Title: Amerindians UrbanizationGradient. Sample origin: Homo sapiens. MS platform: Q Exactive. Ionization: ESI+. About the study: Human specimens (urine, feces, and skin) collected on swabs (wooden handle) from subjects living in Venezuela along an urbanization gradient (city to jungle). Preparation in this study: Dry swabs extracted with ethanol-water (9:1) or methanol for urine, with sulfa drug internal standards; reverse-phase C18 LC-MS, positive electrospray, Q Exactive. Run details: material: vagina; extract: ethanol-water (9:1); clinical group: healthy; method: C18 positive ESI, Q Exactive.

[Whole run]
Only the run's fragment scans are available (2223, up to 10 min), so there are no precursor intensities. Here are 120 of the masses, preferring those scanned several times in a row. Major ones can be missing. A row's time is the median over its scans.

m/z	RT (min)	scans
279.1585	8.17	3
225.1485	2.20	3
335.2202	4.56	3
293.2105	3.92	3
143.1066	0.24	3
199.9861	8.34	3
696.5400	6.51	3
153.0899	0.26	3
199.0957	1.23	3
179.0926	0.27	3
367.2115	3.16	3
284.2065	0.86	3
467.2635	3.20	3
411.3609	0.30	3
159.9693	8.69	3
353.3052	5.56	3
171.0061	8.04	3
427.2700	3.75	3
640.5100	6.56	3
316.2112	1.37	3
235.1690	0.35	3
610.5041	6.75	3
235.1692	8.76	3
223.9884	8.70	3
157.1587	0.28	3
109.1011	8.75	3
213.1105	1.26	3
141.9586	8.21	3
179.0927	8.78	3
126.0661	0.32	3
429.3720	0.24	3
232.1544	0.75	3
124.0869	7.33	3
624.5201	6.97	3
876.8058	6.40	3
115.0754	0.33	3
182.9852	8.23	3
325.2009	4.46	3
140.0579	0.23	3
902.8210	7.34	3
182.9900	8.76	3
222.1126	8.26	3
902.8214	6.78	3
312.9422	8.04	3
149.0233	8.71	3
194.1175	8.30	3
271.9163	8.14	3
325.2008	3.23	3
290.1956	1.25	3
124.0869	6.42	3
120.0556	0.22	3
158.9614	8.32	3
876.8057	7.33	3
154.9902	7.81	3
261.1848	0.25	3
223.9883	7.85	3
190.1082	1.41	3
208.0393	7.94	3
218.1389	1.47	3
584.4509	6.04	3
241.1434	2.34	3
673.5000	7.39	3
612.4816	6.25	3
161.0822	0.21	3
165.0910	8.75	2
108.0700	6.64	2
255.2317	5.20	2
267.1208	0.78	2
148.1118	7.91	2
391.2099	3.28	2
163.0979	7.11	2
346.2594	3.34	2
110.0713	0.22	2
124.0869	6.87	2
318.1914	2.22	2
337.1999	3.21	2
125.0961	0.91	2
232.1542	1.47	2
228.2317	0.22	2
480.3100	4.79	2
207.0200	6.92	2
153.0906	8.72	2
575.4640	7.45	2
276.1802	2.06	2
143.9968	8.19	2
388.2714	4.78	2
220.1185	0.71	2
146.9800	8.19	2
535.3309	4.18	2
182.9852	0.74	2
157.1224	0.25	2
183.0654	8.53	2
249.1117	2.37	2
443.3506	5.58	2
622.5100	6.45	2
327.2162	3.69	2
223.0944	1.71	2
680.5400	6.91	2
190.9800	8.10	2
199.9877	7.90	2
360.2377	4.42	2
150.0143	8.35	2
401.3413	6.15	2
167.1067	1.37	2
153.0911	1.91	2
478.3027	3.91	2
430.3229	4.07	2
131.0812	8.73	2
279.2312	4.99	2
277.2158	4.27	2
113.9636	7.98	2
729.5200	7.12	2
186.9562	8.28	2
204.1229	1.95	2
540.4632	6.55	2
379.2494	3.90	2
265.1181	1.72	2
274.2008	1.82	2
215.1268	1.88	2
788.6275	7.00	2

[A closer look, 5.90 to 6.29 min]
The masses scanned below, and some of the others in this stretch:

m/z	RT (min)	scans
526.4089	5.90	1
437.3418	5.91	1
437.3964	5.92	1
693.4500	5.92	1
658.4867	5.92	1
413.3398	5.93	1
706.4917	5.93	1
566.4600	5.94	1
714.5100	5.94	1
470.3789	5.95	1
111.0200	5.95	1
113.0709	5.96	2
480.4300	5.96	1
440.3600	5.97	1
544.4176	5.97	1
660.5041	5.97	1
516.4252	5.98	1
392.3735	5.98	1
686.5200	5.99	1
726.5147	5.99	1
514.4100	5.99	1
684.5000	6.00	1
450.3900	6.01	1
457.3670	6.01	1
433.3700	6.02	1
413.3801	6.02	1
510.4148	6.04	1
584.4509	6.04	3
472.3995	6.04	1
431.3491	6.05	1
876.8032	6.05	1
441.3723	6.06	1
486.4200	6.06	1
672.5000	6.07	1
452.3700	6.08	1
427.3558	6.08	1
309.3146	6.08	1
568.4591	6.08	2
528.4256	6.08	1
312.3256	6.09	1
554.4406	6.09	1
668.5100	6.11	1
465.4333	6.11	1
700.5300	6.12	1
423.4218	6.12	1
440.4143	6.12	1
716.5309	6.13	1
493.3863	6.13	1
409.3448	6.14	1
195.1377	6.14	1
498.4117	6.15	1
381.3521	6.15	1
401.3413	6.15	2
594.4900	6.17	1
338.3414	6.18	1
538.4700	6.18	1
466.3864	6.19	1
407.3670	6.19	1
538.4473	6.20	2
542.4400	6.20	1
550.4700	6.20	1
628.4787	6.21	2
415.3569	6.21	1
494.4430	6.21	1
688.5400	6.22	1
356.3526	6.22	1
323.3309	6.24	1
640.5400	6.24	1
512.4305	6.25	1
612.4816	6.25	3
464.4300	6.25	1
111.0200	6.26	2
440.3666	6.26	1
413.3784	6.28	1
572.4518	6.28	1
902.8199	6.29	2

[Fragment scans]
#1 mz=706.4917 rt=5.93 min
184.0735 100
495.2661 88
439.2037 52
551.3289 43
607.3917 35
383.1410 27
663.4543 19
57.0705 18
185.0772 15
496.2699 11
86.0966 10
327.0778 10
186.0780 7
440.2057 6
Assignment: Fragments with one fitting formula: 86.0966 C5H12N+, 57.0705 C4H9+. Formula: undetermined. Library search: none.

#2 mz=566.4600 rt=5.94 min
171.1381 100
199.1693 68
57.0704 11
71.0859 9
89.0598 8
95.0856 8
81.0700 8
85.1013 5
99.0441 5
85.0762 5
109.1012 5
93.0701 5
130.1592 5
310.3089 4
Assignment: Assigned product ions: 199.1693 C12H23O2+, 171.1381 C10H19O2+. Likely formula C30H60O8 ([M+NH4]+, ion C30H64NO8+).
Chance of each structure for C30H60O8 [M+NH4]+: CCCCCCCCCC(=O)OCCOCCOCCOCCOCCOCCOCCCCCCCC 0.23; CCCCCCCCCCOCCOCCOCCOCCOCCOCCOC(=O)CCCCCCC 0.20; something else 0.57

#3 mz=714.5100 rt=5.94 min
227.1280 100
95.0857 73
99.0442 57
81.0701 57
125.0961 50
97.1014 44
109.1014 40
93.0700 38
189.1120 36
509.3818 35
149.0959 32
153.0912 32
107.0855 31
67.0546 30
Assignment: Ion formula probably C39H72NO10+.

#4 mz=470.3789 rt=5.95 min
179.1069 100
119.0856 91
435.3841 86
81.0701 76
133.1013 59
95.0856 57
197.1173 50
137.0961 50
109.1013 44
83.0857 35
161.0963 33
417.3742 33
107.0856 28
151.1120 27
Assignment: Fragments with one fitting formula: 119.0856 C9H11+, 109.1013 C8H13+, 95.0856 C7H11+, 83.0857 C6H11+, 81.0701 C6H9+. Formula: undetermined. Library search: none.

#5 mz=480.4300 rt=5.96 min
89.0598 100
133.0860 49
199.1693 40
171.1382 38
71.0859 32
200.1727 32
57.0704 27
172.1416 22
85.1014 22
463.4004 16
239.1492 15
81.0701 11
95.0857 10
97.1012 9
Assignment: Assigned product ions: 199.1693 C12H23O2+, 171.1382 C10H19O2+, 71.0859 C5H11+. [M+NH4]+ of C26H54O6; a weak lead is 2-[2-[2-[2-(2-hexadecoxyethoxy)ethoxy]ethoxy]ethoxy]ethanol, CCCCCCCCCCCCCCCCOCCOCCOCCOCCOCCO or something close to it.
Chance of each structure for C26H54O6 [M+NH4]+: 2-[2-[2-[2-(2-hexadecoxyethoxy)ethoxy]ethoxy]ethoxy]ethanol, CCCCCCCCCCCCCCCCOCCOCCOCCOCCOCCO 0.35; something else 0.65

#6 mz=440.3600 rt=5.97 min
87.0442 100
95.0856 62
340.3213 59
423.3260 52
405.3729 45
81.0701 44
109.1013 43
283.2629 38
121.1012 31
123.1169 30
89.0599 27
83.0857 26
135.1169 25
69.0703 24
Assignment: Fragments with one fitting formula: 123.1169 C9H15+, 109.1013 C8H13+, 95.0856 C7H11+, 87.0442 C4H7O2+, 81.0701 C6H9+. Formula: undetermined. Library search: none.

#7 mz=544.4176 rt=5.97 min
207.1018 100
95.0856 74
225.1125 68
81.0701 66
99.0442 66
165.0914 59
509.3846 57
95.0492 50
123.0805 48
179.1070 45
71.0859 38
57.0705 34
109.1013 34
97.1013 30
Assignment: Assigned product ions: 207.1018 C12H15O3+, 95.0856 C7H11+. Likely formula C30H54O7 ([M+NH4]+, ion C30H58NO7+).

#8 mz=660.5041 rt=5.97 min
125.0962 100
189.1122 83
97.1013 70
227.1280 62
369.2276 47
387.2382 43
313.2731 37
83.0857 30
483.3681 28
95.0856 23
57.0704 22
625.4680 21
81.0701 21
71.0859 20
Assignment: Precursor loses H2O + NH3 to 625.4680. Fragments: 189.1122 C9H17O4+, 97.1013 C7H13+. Ion formula probably C36H70NO9+.

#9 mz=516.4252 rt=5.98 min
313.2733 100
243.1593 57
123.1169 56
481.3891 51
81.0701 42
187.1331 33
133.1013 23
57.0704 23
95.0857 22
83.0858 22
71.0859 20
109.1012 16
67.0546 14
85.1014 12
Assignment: Precursor loses H2O + NH3 to 481.3891. Ion formula probably C29H58NO6+.

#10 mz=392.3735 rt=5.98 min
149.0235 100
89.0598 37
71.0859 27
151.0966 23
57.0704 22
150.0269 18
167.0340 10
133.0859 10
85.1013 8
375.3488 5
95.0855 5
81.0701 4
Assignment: Assigned product ions: 375.3488 C22H47O4+, 151.0966 C6H15O4+, 95.0855 C7H11+, 85.1013 C6H13+, 71.0859 C5H11+, 57.0704 C4H9+. Ion formula C22H50NO4+; adduct and structure open.

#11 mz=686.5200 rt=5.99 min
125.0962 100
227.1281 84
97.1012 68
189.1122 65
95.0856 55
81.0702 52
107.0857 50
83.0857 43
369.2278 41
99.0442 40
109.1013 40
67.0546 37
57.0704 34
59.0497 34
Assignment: Peaks explained: 227.1281 C12H19O4+, 97.1012 C7H13+. Ion formula probably C38H72NO9+.

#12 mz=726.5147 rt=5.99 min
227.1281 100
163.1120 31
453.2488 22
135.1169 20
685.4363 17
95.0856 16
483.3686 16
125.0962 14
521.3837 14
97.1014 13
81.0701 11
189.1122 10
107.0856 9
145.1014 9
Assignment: Fragment formulas: 453.2488 C24H37O8+, 227.1281 C12H19O4+, 163.1120 C11H15O+, 135.1169 C10H15+. Likely formula C40H68O10 ([M+NH4]+, ion C40H72NO10+).

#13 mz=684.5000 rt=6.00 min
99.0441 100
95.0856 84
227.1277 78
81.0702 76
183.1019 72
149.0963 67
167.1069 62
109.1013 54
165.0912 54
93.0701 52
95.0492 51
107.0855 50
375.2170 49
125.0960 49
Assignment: Fragments with one fitting formula: 109.1013 C8H13+, 107.0855 C8H11+, 95.0856 C7H11+, 93.0701 C7H9+, 81.0702 C6H9+. Candidate ion formulas, none certain: C45H66NO4+ 0.13. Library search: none.

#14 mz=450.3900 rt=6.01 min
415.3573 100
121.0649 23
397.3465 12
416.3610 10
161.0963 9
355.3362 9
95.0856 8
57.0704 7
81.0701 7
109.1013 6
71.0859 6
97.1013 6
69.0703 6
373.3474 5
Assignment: Fragments with one fitting formula: 109.1013 C8H13+, 95.0856 C7H11+, 81.0701 C6H9+, 71.0859 C5H11+, 57.0704 C4H9+. Formula: undetermined. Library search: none.

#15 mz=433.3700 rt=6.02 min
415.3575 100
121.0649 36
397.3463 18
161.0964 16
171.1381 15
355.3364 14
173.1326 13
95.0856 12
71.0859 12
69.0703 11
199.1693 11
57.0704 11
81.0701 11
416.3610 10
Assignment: Candidate ion formulas, none certain: C28H49O3+ 0.87. Assuming C28H49O3+: fragment formulas: 415.3575 C28H47O2+, 397.3463 C28H45O+, 121.0649 C8H9O+. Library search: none.

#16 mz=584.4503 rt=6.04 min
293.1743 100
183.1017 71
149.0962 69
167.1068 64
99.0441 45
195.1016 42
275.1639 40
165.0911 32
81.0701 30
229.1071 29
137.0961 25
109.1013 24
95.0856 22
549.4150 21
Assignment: Precursor loses H2O + NH3 to 549.4150. Ion formula probably C33H62NO7+.

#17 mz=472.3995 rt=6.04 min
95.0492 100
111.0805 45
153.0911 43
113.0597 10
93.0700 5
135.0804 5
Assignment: Likely formula C27H50O5 ([M+NH4]+, ion C27H54NO5+). A better scan would help confirm this.

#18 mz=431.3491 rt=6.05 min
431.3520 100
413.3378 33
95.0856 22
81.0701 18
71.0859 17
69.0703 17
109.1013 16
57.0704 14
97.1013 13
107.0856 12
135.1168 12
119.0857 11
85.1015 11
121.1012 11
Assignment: Precursor loses H2O to 413.3378. Fragment formulas: 95.0856 C7H11+, 81.0701 C6H9+. Likely formula C28H46O3 ([M+H]+, ion C28H47O3+).

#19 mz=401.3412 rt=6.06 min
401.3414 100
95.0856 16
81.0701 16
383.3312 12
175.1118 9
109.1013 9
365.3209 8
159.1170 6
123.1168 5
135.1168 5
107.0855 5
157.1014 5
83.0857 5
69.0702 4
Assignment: Precursor loses H2O to 383.3312, 2 H2O to 365.3209. [M+H]+ of C27H44O2; probably 7-Oxocholesterol, CC(C)CCCC(C)C1CCC2C3C(=O)C=C4CC(O)CCC4(C)C3CCC12C or a near isomer.
Chance of each structure for C27H44O2 [M+H]+: 7-Oxocholesterol, CC(C)CCCC(C)C1CCC2C3C(=O)C=C4CC(O)CCC4(C)C3CCC12C 0.45; CC(C)CCCC(C)C1CCC2C3C(=O)C4OC45CCCCC5(C)C3CCC12C 0.06; 7-Dehydrocholesterol 5,6-oxide, CC(C)CCCC(C)C1CCC2C3=CC4OC45CC(O)CCC5(C)C3CCC21C 0.04; something else 0.45

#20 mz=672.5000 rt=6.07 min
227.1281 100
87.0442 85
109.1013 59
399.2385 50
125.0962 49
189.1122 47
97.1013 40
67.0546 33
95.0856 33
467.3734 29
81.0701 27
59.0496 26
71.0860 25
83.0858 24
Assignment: Fragment formulas: 227.1281 C12H19O4+, 87.0442 C4H7O2+. Ion formula probably C37H70NO9+.

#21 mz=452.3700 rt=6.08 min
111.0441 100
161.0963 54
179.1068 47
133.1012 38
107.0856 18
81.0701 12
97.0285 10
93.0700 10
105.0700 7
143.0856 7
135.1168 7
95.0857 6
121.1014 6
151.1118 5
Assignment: Assigned product ions: 179.1068 C11H15O2+, 161.0963 C11H13O+, 111.0441 C6H7O2+, 107.0856 C8H11+. Ion formula probably C27H50NO4+.

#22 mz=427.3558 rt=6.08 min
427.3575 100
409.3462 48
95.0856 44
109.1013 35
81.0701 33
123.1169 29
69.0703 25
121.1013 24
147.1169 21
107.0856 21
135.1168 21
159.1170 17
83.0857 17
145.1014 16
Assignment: Assigned ions: 409.3462 C29H45O+, 109.1013 C8H13+, 95.0856 C7H11+. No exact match. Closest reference: 7alpha-Hydroxycholesterol, CC(C)CCCC(C)C1CCC2C3C(O)C=C4CC(O)CCC4(C)C3CCC12C ([M+H-H2O]+ 385.3465), shifted by +42.0106 (+C2H2O). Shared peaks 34, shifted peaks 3. Ion formula C29H47O2+. The link is tentative.

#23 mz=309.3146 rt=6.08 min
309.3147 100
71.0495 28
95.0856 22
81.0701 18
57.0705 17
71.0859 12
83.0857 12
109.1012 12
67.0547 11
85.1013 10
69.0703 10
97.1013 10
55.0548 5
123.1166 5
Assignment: Fragments: 95.0856 C7H11+, 83.0857 C6H11+, 81.0701 C6H9+, 71.0859 C5H11+, 71.0495 C4H7O+, 57.0705 C4H9+. Tentatively the lipid FOH 21:2 (C21H40O, [M+H]+).

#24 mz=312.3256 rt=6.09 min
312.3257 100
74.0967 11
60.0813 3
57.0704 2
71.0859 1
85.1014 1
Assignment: Peaks explained: 74.0967 C4H12N+, 60.0813 C3H10N+, 57.0704 C4H9+. [M+H]+ of C20H41NO; a weak lead is N,N-diethylhexadecanamide, CCCCCCCCCCCCCCCC(=O)N(CC)CC or something close to it. Likely class: Fatty Acyls.

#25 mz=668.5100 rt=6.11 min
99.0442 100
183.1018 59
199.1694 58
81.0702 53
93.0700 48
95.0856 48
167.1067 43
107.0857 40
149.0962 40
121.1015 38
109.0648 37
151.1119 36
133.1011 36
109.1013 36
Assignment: Candidate ion formulas, none certain: C38H70NO8+ 0.56. The first would be C38H69NO8 as [M+H]+. Assuming C38H70NO8+: peaks explained: 183.1018 C10H15O3+, 99.0442 C5H7O2+. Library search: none.

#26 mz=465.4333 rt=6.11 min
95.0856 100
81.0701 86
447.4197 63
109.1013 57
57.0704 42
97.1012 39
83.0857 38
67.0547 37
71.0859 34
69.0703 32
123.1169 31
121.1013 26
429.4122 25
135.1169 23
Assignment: Precursor loses 2 H2O to 429.4122. Ion formula probably C30H57O3+. A better scan would help confirm this.

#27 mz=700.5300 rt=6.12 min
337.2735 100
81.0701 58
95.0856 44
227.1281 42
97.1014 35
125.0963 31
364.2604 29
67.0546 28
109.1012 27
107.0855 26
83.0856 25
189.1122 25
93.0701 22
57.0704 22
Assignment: Ion formula probably C39H75NO7P+. A better scan would help confirm this.

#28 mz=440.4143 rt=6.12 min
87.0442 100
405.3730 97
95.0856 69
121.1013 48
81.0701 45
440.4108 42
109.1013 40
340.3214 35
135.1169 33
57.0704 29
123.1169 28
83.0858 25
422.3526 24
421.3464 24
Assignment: Fragments with one fitting formula: 135.1169 C10H15+, 109.1013 C8H13+, 95.0856 C7H11+, 87.0442 C4H7O2+, 81.0701 C6H9+. Formula: undetermined. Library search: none.

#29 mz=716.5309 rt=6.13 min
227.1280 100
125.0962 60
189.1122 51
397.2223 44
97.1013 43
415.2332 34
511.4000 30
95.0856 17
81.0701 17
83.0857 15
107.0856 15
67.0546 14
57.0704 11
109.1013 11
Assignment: Ion formula probably C39H74NO10+.

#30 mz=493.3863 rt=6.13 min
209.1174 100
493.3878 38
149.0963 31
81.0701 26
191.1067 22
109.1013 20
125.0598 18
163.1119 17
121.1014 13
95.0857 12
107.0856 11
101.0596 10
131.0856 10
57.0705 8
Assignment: Fragments with one fitting formula: 131.0856 C10H11+, 109.1013 C8H13+, 107.0856 C8H11+, 95.0857 C7H11+, 81.0701 C6H9+. Candidate ion formulas, none certain: C30H53O5+ 0.41. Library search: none.

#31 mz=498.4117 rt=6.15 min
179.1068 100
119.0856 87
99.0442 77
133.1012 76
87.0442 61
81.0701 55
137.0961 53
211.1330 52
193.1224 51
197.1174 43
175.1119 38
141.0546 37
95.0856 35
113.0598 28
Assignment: Fragments with one fitting formula: 119.0856 C9H11+, 95.0856 C7H11+, 87.0442 C4H7O2+, 81.0701 C6H9+. Candidate ion formulas, none certain: C29H56NO5+ 0.38. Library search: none.

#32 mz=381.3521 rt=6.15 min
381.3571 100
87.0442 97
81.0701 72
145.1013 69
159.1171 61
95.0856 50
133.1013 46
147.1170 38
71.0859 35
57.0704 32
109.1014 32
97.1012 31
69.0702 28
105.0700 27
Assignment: Fragments with one fitting formula: 159.1171 C12H15+, 145.1013 C11H13+, 95.0856 C7H11+, 87.0442 C4H7O2+, 81.0701 C6H9+. Formula: undetermined. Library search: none.

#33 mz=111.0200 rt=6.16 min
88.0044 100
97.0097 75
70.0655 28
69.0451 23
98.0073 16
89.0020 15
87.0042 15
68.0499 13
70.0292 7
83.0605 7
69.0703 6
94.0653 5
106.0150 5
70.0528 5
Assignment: Formula: undetermined. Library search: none.

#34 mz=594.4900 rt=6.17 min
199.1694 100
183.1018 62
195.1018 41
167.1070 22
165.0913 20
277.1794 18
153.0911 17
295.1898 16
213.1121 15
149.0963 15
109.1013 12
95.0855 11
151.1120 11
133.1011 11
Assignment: Fragments with one fitting formula: 109.1013 C8H13+, 95.0855 C7H11+. Candidate ion formulas, none certain: C32H68NO8+ 0.21. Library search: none.

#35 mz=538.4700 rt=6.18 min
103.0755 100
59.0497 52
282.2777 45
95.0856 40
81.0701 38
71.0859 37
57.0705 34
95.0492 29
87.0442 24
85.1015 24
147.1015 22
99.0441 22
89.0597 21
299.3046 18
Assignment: Ion formula probably C29H64NO7+. A better scan would help confirm this.

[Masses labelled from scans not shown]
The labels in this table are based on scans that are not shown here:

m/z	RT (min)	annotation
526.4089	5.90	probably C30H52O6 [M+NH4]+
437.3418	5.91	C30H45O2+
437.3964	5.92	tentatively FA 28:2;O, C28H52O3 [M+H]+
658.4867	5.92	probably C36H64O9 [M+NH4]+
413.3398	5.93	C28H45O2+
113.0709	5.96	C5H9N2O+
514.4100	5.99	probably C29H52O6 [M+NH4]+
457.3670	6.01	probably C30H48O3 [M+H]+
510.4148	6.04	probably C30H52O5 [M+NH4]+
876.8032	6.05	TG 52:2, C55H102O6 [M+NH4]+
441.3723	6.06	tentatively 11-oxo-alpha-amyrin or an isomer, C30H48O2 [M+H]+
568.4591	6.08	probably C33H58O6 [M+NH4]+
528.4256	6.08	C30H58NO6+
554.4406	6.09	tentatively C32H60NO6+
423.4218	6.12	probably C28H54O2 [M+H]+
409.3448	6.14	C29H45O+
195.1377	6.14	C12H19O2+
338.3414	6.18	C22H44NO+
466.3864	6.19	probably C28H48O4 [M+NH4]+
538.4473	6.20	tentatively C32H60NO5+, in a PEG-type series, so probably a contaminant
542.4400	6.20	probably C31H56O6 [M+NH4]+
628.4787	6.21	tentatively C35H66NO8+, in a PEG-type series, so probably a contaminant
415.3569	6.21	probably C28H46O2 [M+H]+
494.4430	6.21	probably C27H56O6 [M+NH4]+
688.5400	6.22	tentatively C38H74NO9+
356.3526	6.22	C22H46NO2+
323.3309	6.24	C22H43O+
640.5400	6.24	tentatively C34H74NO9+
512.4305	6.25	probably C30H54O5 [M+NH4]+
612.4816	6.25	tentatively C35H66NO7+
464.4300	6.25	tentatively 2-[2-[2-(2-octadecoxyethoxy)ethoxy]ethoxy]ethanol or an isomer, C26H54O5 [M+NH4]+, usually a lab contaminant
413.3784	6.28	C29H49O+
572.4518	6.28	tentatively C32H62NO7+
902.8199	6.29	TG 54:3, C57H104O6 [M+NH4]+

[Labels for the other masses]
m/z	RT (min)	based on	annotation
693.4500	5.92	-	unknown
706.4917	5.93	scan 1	unknown
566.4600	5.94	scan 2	probably C30H60O8 [M+NH4]+
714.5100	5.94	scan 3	tentatively C39H72NO10+
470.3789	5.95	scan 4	unknown
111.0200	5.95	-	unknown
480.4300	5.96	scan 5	tentatively 2-[2-[2-[2-(2-hexadecoxyethoxy)ethoxy]ethoxy]ethoxy]ethanol or an isomer, C26H54O6 [M+NH4]+, usually a lab contaminant
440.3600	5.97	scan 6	unknown
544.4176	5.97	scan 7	probably C30H54O7 [M+NH4]+
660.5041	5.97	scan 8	tentatively C36H70NO9+
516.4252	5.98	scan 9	tentatively C29H58NO6+
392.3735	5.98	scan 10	probably C22H50NO4+
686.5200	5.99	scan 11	tentatively C38H72NO9+
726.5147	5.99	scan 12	probably C40H68O10 [M+NH4]+
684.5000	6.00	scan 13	unknown
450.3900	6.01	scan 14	unknown
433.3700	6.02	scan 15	unknown
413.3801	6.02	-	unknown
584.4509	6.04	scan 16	tentatively C33H62NO7+, in a PEG-type series, so probably a contaminant
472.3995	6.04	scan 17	probably C27H50O5 [M+NH4]+
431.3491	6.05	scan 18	probably C28H46O3 [M+H]+
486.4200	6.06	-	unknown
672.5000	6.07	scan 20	tentatively C37H70NO9+, in a PEG-type series, so probably a contaminant
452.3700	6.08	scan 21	tentatively C27H50NO4+
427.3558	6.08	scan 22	C29H47O2+
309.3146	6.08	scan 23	tentatively FOH 21:2, C21H40O [M+H]+
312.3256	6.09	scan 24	tentatively N,N-diethylhexadecanamide or an isomer, C20H41NO [M+H]+, usually a lab contaminant
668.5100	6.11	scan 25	unknown
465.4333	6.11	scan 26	tentatively C30H57O3+
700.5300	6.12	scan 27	tentatively C39H75NO7P+
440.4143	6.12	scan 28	unknown
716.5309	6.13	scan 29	tentatively C39H74NO10+, in a PEG-type series, so probably a contaminant
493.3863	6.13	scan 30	unknown
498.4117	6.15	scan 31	unknown
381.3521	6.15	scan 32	unknown
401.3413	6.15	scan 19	likely 7-Oxocholesterol or an isomer, C27H44O2 [M+H]+
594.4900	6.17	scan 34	unknown
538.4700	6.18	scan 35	tentatively C29H64NO7+
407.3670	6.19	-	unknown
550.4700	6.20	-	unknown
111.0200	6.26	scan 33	unknown
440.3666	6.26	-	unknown